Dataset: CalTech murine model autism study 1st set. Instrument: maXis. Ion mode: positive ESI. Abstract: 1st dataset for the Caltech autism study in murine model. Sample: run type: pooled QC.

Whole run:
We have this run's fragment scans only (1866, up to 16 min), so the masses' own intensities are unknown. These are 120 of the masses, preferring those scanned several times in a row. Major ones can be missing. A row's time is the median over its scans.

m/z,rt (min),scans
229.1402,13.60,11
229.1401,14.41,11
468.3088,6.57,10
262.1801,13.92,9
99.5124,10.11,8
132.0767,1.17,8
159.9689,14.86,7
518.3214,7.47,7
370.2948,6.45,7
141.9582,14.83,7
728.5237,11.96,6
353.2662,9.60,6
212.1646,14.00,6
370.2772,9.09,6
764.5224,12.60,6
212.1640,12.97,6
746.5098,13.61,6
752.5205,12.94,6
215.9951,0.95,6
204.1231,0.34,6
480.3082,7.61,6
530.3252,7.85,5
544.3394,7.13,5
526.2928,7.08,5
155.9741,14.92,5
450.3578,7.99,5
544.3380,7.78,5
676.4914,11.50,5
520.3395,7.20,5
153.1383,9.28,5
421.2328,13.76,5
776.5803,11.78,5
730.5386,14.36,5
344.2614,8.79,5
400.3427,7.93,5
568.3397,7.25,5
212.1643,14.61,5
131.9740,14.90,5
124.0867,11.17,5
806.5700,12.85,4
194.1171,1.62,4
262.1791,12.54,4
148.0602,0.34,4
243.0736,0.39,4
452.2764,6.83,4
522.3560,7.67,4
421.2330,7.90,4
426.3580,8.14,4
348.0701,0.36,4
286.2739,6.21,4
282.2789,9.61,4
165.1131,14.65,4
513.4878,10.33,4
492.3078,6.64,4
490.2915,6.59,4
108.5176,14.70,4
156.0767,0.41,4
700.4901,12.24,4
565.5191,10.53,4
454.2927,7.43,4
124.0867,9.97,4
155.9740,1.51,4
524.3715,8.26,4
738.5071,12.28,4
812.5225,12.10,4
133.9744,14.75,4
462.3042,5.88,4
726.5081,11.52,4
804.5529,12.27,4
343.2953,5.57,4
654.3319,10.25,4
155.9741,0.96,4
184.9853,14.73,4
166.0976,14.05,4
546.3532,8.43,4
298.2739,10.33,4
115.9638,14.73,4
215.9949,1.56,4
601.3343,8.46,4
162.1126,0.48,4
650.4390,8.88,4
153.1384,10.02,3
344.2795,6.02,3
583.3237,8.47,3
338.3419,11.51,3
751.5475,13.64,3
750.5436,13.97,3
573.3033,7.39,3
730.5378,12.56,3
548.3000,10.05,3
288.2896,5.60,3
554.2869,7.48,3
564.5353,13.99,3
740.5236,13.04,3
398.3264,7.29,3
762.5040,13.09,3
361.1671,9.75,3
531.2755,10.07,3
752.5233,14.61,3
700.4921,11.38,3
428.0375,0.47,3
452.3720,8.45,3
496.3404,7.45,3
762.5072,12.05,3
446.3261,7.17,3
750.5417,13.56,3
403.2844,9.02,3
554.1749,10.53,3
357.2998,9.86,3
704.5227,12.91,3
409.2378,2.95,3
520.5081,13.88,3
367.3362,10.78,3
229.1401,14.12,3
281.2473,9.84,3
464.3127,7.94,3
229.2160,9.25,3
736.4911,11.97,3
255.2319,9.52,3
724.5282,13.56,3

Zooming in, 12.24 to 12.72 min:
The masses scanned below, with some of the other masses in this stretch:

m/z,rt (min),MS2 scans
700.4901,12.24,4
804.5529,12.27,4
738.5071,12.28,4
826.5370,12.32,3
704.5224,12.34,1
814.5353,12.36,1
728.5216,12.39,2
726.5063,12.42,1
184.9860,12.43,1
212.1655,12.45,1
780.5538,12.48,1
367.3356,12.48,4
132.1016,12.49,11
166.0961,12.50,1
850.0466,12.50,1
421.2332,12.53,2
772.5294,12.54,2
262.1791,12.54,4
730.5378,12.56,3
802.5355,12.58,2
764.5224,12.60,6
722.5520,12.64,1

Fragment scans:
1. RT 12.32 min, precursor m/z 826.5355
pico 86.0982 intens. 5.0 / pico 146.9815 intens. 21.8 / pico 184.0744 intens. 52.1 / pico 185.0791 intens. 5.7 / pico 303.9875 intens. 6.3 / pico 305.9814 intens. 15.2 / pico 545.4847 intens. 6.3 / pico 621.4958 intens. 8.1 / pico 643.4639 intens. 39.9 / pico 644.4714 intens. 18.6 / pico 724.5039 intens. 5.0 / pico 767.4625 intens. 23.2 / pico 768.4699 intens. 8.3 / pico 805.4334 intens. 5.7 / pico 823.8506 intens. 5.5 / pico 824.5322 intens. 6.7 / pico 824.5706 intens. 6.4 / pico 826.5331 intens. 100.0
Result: Ion formula C46H78NNaO8P+; adduct and structure open. Class: Glycerophospholipids. This ion alone may not settle the call.
Assigned peaks:
146.9815 = C2H5NaO4P+
767.4625 = C43H69NaO8P+ (loss of C3H9N)
768.4699 = C43H70NaO8P+•
826.5331 = C46H78NNaO8P+ precursor

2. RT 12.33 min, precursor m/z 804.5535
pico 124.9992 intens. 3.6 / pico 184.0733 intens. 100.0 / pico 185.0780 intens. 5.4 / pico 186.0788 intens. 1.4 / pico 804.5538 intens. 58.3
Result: Lipid PC 38:7 (C46H78NO8P, [M+H]+); chains and positions are not fixed.
Assigned peaks:
184.0733 = C5H15NO4P+
804.5538 = C46H79NO8P+ precursor

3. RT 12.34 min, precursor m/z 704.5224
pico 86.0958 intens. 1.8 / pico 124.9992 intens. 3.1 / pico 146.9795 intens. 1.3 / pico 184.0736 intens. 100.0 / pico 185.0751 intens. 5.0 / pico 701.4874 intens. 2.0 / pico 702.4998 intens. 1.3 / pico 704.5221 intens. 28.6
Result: phosphatidylcholine; PC 30:1; C38H74NO8P; [M+H]+.
Assigned peaks:
184.0736 = C5H15NO4P+
704.5221 = C38H75NO8P+ precursor

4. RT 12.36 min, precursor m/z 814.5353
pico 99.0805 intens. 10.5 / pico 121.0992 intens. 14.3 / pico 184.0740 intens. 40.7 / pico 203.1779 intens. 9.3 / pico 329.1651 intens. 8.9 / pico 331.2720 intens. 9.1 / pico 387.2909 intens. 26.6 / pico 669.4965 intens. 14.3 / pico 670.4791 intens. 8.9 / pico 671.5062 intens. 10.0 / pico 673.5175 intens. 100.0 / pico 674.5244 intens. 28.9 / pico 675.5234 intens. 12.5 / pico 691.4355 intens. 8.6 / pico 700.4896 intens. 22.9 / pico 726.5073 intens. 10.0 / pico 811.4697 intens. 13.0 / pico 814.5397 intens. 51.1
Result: Ion formula C47H77NO8P+; adduct and structure open. Class: Glycerophospholipids.
Assigned peaks:
99.0805 = C6H11O+
184.0740 = C5H15NO4P+
203.1779 = C15H23+
387.2909 = C25H39O3+
671.5062 = C45H67O4+
673.5175 = C45H69O4+
674.5244 = C41H73NO4P+
691.4355 = C39H64O8P+
814.5397 = C47H77NO8P+ precursor

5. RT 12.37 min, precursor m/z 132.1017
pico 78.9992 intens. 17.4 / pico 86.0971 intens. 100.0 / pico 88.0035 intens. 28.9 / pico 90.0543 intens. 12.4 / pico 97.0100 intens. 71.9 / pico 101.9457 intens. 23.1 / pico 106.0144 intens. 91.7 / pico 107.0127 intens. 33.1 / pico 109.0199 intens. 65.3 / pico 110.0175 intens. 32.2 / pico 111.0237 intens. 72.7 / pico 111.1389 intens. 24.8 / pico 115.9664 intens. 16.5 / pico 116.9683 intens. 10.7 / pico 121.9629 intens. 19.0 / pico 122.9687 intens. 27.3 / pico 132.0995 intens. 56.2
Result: Precursor loses C3H6 to 90.0543, CH2O2 to 86.0971.

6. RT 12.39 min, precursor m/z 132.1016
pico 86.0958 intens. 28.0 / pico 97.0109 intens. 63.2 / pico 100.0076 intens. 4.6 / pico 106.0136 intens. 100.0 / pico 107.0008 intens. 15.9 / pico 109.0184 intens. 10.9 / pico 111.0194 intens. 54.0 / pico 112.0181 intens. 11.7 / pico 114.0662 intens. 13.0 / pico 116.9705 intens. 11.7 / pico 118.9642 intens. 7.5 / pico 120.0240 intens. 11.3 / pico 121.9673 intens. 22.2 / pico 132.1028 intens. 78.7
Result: C6H14NO2+; most likely C6H13NO2 as [M+H]+. No structure assigned. Much of the strong signal is not assigned to this ion.

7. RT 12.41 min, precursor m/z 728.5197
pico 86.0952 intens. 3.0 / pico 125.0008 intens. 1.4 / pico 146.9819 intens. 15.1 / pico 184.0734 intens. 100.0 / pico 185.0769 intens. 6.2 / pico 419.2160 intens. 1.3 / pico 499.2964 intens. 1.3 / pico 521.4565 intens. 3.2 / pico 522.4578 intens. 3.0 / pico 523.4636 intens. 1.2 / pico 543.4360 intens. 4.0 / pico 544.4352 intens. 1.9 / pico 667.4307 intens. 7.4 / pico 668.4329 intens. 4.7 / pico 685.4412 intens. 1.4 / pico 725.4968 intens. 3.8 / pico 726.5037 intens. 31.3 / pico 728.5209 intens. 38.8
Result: C40H75NO8P+; most likely C40H74NO8P as [M+H]+. No structure assigned. Class: Glycerophospholipids.
Assigned peaks:
184.0734 = C5H15NO4P+
728.5209 = C40H75NO8P+ precursor

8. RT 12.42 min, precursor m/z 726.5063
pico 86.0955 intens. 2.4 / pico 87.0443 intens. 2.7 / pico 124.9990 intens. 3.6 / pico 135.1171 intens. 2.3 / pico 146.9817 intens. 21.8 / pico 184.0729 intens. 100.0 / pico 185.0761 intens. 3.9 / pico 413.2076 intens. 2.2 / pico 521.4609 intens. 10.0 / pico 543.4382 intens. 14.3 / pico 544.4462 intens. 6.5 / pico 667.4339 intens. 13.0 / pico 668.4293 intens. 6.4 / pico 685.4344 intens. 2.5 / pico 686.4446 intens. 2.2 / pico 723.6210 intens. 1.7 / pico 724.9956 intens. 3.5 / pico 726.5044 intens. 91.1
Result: Ion formula C40H73NO8P+; adduct and structure open. Class: Glycerophospholipids. A better scan would help confirm this.
Assigned peaks:
184.0729 = C5H15NO4P+
521.4609 = C36H59NO+•
543.4382 = C35H59O4+
544.4462 = C31H63NO4P+
667.4339 = C37H64O8P+ (loss of C3H9N)
668.4293 = C36H63NO8P+ (loss of C4H10)
726.5044 = C40H73NO8P+ precursor

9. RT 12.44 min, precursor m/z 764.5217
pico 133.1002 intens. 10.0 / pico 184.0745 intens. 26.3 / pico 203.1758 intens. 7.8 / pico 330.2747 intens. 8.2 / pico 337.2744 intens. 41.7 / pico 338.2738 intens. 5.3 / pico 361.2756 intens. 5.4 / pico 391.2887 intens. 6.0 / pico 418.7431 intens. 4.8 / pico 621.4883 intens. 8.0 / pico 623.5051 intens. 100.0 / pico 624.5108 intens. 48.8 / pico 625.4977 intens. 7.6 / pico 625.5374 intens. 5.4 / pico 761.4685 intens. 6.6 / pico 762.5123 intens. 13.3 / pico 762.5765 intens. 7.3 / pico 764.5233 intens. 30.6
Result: Ion formula C43H75NO8P+; adduct and structure open. Class: Glycerophospholipids.
Assigned peaks:
133.1002 = C10H13+
337.2744 = C21H37O3+
623.5051 = C41H67O4+
764.5233 = C43H75NO8P+ precursor

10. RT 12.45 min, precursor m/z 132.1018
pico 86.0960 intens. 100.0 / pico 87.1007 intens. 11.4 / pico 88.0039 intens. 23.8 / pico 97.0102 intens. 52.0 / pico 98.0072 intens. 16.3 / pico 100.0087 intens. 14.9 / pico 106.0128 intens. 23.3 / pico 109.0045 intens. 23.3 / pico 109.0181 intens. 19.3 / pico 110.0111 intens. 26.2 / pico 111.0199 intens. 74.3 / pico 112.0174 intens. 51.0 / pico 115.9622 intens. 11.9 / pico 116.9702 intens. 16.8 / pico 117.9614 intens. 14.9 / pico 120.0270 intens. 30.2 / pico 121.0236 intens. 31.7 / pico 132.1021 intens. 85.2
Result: [M+H]+ of C6H13NO2; a weak lead is Leucine, CC(C)CC(N)C(=O)O or something close to it. Much of the strong signal is not assigned to this ion.

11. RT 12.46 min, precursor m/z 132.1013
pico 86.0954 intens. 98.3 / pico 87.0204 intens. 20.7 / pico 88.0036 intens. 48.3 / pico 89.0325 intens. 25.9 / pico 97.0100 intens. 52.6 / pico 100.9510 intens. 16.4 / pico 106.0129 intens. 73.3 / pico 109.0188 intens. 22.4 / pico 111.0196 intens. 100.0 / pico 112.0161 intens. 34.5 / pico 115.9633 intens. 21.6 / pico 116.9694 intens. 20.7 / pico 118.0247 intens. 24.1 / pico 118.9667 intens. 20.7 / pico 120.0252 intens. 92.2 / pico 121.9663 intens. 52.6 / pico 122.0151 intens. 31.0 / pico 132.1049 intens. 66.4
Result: Precursor loses CH2O2 to 86.0954.

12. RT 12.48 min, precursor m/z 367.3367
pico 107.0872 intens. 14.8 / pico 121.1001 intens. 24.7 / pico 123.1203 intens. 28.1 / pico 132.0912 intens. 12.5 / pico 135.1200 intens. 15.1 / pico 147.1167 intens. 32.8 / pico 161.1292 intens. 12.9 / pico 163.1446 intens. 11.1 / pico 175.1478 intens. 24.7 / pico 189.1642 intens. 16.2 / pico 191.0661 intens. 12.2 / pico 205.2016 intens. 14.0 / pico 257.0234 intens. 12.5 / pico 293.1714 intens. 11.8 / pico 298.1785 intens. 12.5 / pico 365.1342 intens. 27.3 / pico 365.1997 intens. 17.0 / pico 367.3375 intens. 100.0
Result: Tentative composition C27H43+.

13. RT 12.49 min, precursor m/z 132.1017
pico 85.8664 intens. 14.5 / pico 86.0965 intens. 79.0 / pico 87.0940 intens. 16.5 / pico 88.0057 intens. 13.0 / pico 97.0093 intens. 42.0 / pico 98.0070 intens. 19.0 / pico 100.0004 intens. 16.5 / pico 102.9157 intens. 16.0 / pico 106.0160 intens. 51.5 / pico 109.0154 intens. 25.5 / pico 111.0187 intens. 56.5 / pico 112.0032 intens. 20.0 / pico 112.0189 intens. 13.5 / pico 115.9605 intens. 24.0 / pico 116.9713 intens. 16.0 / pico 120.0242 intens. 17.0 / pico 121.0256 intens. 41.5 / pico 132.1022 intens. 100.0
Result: [M+H]+ of C6H13NO2; a weak lead is Leucine, CC(C)CC(N)C(=O)O or something close to it. Much of the strong signal is not assigned to this ion.

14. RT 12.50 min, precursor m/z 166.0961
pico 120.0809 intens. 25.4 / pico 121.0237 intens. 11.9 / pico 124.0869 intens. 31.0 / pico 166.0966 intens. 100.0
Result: Tentative composition C8H12N3O+. A better scan would help confirm this.

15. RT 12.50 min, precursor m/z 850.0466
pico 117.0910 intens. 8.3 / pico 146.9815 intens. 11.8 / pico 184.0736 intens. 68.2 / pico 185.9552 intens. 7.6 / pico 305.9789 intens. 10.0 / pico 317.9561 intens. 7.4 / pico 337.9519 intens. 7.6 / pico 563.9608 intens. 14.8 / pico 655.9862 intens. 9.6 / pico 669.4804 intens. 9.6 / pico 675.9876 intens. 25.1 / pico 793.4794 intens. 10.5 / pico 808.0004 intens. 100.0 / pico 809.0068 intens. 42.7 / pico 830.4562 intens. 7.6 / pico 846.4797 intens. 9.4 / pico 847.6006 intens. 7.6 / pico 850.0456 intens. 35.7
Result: Precursor loses C3H6 to 808.0004.

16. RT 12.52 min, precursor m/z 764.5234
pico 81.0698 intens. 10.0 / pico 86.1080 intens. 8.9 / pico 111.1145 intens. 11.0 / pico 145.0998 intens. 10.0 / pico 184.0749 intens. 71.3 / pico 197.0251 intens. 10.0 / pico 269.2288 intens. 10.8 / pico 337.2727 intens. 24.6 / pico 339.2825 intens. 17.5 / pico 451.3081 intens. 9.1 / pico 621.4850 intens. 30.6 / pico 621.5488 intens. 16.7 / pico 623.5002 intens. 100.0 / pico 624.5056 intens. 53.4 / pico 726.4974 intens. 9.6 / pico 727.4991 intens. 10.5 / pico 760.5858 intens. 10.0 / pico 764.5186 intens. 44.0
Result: Tentative composition C43H75NO8P+.

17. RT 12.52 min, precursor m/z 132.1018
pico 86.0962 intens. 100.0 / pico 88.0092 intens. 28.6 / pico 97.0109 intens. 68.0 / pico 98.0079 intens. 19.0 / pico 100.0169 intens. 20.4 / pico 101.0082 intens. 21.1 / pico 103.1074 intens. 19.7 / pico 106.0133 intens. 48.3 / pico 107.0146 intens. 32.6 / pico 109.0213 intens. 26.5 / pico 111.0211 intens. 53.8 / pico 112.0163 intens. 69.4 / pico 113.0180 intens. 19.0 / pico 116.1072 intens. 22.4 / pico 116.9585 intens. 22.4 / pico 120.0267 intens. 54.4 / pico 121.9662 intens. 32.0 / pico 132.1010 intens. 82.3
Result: [M+H]+ of C6H13NO2; a weak lead is Leucine, CC(C)CC(N)C(=O)O or something close to it. Much of the strong signal is not assigned to this ion.

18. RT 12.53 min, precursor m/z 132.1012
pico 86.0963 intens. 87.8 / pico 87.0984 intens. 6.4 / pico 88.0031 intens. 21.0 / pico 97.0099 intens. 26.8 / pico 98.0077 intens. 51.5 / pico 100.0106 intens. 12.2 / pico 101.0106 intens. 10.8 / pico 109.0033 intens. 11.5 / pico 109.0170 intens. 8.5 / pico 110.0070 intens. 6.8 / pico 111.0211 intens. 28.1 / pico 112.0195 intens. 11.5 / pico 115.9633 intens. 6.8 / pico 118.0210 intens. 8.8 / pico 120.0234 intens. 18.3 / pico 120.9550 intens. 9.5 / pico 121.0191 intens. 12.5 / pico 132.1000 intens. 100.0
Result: Precursor loses CH2O2 to 86.0963.

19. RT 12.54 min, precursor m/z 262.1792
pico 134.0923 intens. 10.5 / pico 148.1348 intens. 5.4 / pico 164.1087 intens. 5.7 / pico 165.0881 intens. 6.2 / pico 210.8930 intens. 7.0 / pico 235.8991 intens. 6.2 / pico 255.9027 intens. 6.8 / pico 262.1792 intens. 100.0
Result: Tentative composition C16H24NO2+. A better scan would help confirm this.

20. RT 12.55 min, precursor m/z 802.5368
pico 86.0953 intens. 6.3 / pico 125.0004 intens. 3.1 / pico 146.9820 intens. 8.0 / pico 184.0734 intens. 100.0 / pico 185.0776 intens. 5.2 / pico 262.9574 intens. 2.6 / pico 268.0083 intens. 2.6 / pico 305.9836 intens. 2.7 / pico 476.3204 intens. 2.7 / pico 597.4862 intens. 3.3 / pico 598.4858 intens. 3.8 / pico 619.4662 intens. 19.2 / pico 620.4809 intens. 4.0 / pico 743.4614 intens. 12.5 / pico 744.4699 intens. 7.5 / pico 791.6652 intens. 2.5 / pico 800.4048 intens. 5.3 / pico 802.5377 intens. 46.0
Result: C46H77NO8P+; most likely C46H76NO8P as [M+H]+. No structure assigned. Class: Glycerophospholipids.
Assigned peaks:
86.0953 = C5H12N+
184.0734 = C5H15NO4P+
743.4614 = C43H68O8P+ (loss of C3H9N)
802.5377 = C46H77NO8P+ precursor

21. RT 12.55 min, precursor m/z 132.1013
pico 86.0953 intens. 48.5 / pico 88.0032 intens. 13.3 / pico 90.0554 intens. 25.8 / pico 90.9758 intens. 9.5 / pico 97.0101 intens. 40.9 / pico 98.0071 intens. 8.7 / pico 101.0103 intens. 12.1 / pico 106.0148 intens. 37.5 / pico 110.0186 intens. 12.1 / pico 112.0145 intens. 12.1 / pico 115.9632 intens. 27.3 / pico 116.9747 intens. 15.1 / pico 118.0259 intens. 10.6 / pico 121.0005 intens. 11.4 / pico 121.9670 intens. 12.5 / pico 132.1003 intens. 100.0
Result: Precursor loses C3H6 to 90.0554, CH2O2 to 86.0953.

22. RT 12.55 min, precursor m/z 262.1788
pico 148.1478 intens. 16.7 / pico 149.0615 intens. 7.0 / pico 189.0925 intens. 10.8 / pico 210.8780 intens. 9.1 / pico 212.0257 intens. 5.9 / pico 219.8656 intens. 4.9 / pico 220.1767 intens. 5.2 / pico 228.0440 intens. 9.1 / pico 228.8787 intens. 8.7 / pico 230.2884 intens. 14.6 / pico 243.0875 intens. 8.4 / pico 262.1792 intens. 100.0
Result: Tentative composition C16H24NO2+. A better scan would help confirm this.

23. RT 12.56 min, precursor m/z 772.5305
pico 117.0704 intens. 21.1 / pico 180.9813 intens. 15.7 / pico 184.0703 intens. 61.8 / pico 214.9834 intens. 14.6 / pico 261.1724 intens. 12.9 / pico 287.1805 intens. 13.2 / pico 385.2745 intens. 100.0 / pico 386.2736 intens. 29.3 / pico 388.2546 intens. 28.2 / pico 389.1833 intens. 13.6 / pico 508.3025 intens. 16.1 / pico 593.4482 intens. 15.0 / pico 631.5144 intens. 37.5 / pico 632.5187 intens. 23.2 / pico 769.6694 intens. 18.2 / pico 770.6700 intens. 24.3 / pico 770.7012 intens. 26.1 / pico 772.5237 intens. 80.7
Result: Tentative composition C45H75NO7P+. Class: Glycerophospholipids.
Assigned peaks:
117.0704 = C9H9+
261.1724 = C16H23NO2+•
287.1805 = C22H23+
385.2745 = C25H37O3+
632.5187 = C39H71NO3P+
772.5237 = C45H75NO7P+ precursor

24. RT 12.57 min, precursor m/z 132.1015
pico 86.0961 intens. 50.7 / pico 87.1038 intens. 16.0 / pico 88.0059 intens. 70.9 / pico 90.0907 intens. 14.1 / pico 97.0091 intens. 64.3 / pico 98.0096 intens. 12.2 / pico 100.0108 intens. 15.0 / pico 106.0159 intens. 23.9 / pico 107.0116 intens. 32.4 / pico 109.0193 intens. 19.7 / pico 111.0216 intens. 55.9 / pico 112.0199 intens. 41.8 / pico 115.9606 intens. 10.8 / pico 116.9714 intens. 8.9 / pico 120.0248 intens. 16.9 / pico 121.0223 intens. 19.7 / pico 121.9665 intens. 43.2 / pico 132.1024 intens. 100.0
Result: Ion formula C6H14NO2+; adduct and structure open. Much of the strong signal is not assigned to this ion.

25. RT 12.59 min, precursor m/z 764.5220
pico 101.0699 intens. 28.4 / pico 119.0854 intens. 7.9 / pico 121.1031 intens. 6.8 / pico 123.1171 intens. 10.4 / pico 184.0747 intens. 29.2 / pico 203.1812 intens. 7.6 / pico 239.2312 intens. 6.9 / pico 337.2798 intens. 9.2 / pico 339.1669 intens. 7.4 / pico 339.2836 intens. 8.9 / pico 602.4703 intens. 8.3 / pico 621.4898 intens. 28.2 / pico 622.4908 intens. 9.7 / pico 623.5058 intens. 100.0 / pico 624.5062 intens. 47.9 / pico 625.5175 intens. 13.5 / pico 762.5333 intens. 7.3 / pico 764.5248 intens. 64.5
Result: Tentative composition C43H75NO8P+. Class: Glycerophospholipids.
Assigned peaks:
119.0854 = C9H11+
123.1171 = C9H15+
184.0747 = C12H10NO+
602.4703 = C37H65NO3P+
621.4898 = C41H65O4+
623.5058 = C41H67O4+
625.5175 = C41H69O4+
764.5248 = C43H75NO8P+ precursor

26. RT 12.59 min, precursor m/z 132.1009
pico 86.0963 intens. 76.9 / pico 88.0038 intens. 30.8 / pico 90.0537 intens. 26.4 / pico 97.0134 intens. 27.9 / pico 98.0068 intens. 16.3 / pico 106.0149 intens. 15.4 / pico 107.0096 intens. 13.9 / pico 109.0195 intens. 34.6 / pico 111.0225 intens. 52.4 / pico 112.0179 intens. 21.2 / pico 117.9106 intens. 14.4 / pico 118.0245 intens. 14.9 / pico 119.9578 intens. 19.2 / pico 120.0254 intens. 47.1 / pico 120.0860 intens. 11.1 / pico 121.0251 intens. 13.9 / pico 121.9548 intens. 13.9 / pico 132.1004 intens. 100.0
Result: [M+H]+ of C6H13NO2; a weak lead is Leucine, CC(C)CC(N)C(=O)O or something close to it. Much of the strong signal is not assigned to this ion.

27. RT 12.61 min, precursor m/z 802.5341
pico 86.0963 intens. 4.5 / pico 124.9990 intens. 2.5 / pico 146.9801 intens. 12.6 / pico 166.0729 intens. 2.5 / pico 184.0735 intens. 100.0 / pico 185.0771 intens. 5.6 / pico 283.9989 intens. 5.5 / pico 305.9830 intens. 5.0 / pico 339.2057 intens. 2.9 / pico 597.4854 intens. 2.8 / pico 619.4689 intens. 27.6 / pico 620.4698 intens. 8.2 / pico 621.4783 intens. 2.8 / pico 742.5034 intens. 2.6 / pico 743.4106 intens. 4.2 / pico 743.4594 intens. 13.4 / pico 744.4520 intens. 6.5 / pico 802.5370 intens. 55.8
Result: Ion formula C44H78NNaO8P+; adduct and structure open. Class: Glycerophospholipids.
Assigned peaks:
86.0963 = C5H12N+
743.4594 = C41H69NaO8P+ (loss of C3H9N)
744.4520 = C40H68NNaO8P+ (loss of C4H10)
802.5370 = C44H78NNaO8P+ precursor

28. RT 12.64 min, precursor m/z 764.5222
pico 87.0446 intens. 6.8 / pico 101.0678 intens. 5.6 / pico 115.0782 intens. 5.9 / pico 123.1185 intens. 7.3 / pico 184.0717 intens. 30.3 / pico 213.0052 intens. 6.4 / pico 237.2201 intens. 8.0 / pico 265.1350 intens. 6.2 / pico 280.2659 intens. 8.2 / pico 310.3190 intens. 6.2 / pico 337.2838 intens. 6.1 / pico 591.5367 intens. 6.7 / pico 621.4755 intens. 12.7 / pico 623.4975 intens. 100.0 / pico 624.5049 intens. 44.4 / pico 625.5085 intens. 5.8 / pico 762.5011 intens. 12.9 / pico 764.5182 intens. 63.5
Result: Tentative composition C43H75NO8P+. Class: Glycerophospholipids.
Assigned peaks:
87.0446 = C4H7O2+
237.2201 = C16H29O+
591.5367 = C38H71O4+
764.5182 = C43H75NO8P+ precursor

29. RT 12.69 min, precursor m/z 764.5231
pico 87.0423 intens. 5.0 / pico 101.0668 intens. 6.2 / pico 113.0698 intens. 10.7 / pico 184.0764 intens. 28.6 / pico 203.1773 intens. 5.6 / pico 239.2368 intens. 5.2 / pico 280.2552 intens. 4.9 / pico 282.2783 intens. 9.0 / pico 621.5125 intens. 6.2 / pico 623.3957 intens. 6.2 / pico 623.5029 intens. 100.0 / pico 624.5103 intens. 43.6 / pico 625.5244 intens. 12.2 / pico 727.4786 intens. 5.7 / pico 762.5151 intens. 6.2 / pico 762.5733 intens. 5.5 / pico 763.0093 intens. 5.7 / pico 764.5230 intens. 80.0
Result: Tentative composition C43H75NO8P+. Class: Glycerophospholipids.
Assigned peaks:
184.0764 = C12H10NO+
239.2368 = C16H31O+
282.2783 = C18H36NO+
623.5029 = C41H67O4+
624.5103 = C37H71NO4P+
764.5230 = C43H75NO8P+ precursor

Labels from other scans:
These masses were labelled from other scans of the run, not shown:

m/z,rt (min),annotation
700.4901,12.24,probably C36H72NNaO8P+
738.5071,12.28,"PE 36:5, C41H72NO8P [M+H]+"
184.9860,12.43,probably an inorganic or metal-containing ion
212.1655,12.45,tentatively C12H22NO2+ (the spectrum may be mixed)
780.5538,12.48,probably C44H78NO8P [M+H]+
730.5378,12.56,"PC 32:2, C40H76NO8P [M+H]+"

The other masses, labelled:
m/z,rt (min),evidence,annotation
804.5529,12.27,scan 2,"PC 38:7, C46H78NO8P [M+H]+"
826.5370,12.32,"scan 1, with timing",probably [M+Na]+ of the molecule that gives 804.5529 (PC 38:7)
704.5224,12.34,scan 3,"PC 30:1, C38H74NO8P [M+H]+"
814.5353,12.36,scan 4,C47H77NO8P+
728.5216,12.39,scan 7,probably C40H74NO8P [M+H]+
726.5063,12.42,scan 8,probably C40H73NO8P+
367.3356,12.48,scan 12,tentatively C27H43+
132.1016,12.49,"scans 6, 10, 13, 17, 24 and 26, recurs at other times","tentatively Leucine or an isomer, C6H13NO2 [M+H]+ (the spectrum may be mixed) (perhaps background, or a peak's tail)"
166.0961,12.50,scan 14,tentatively C8H12N3O+
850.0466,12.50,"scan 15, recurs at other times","not assigned (perhaps background, or a peak's tail)"
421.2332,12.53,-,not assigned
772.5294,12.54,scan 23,tentatively C45H75NO7P+
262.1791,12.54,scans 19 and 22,tentatively C16H24NO2+
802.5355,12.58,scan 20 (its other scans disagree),probably C46H76NO8P [M+H]+
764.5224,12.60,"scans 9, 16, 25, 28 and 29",C43H75NO8P+
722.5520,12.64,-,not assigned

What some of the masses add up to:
- At 12.27 min, 2 masses probably come from one molecule, PC 38:7 (C46H78NO8P): 804.5529 [M+H]+ and 826.5370 [M+Na]+.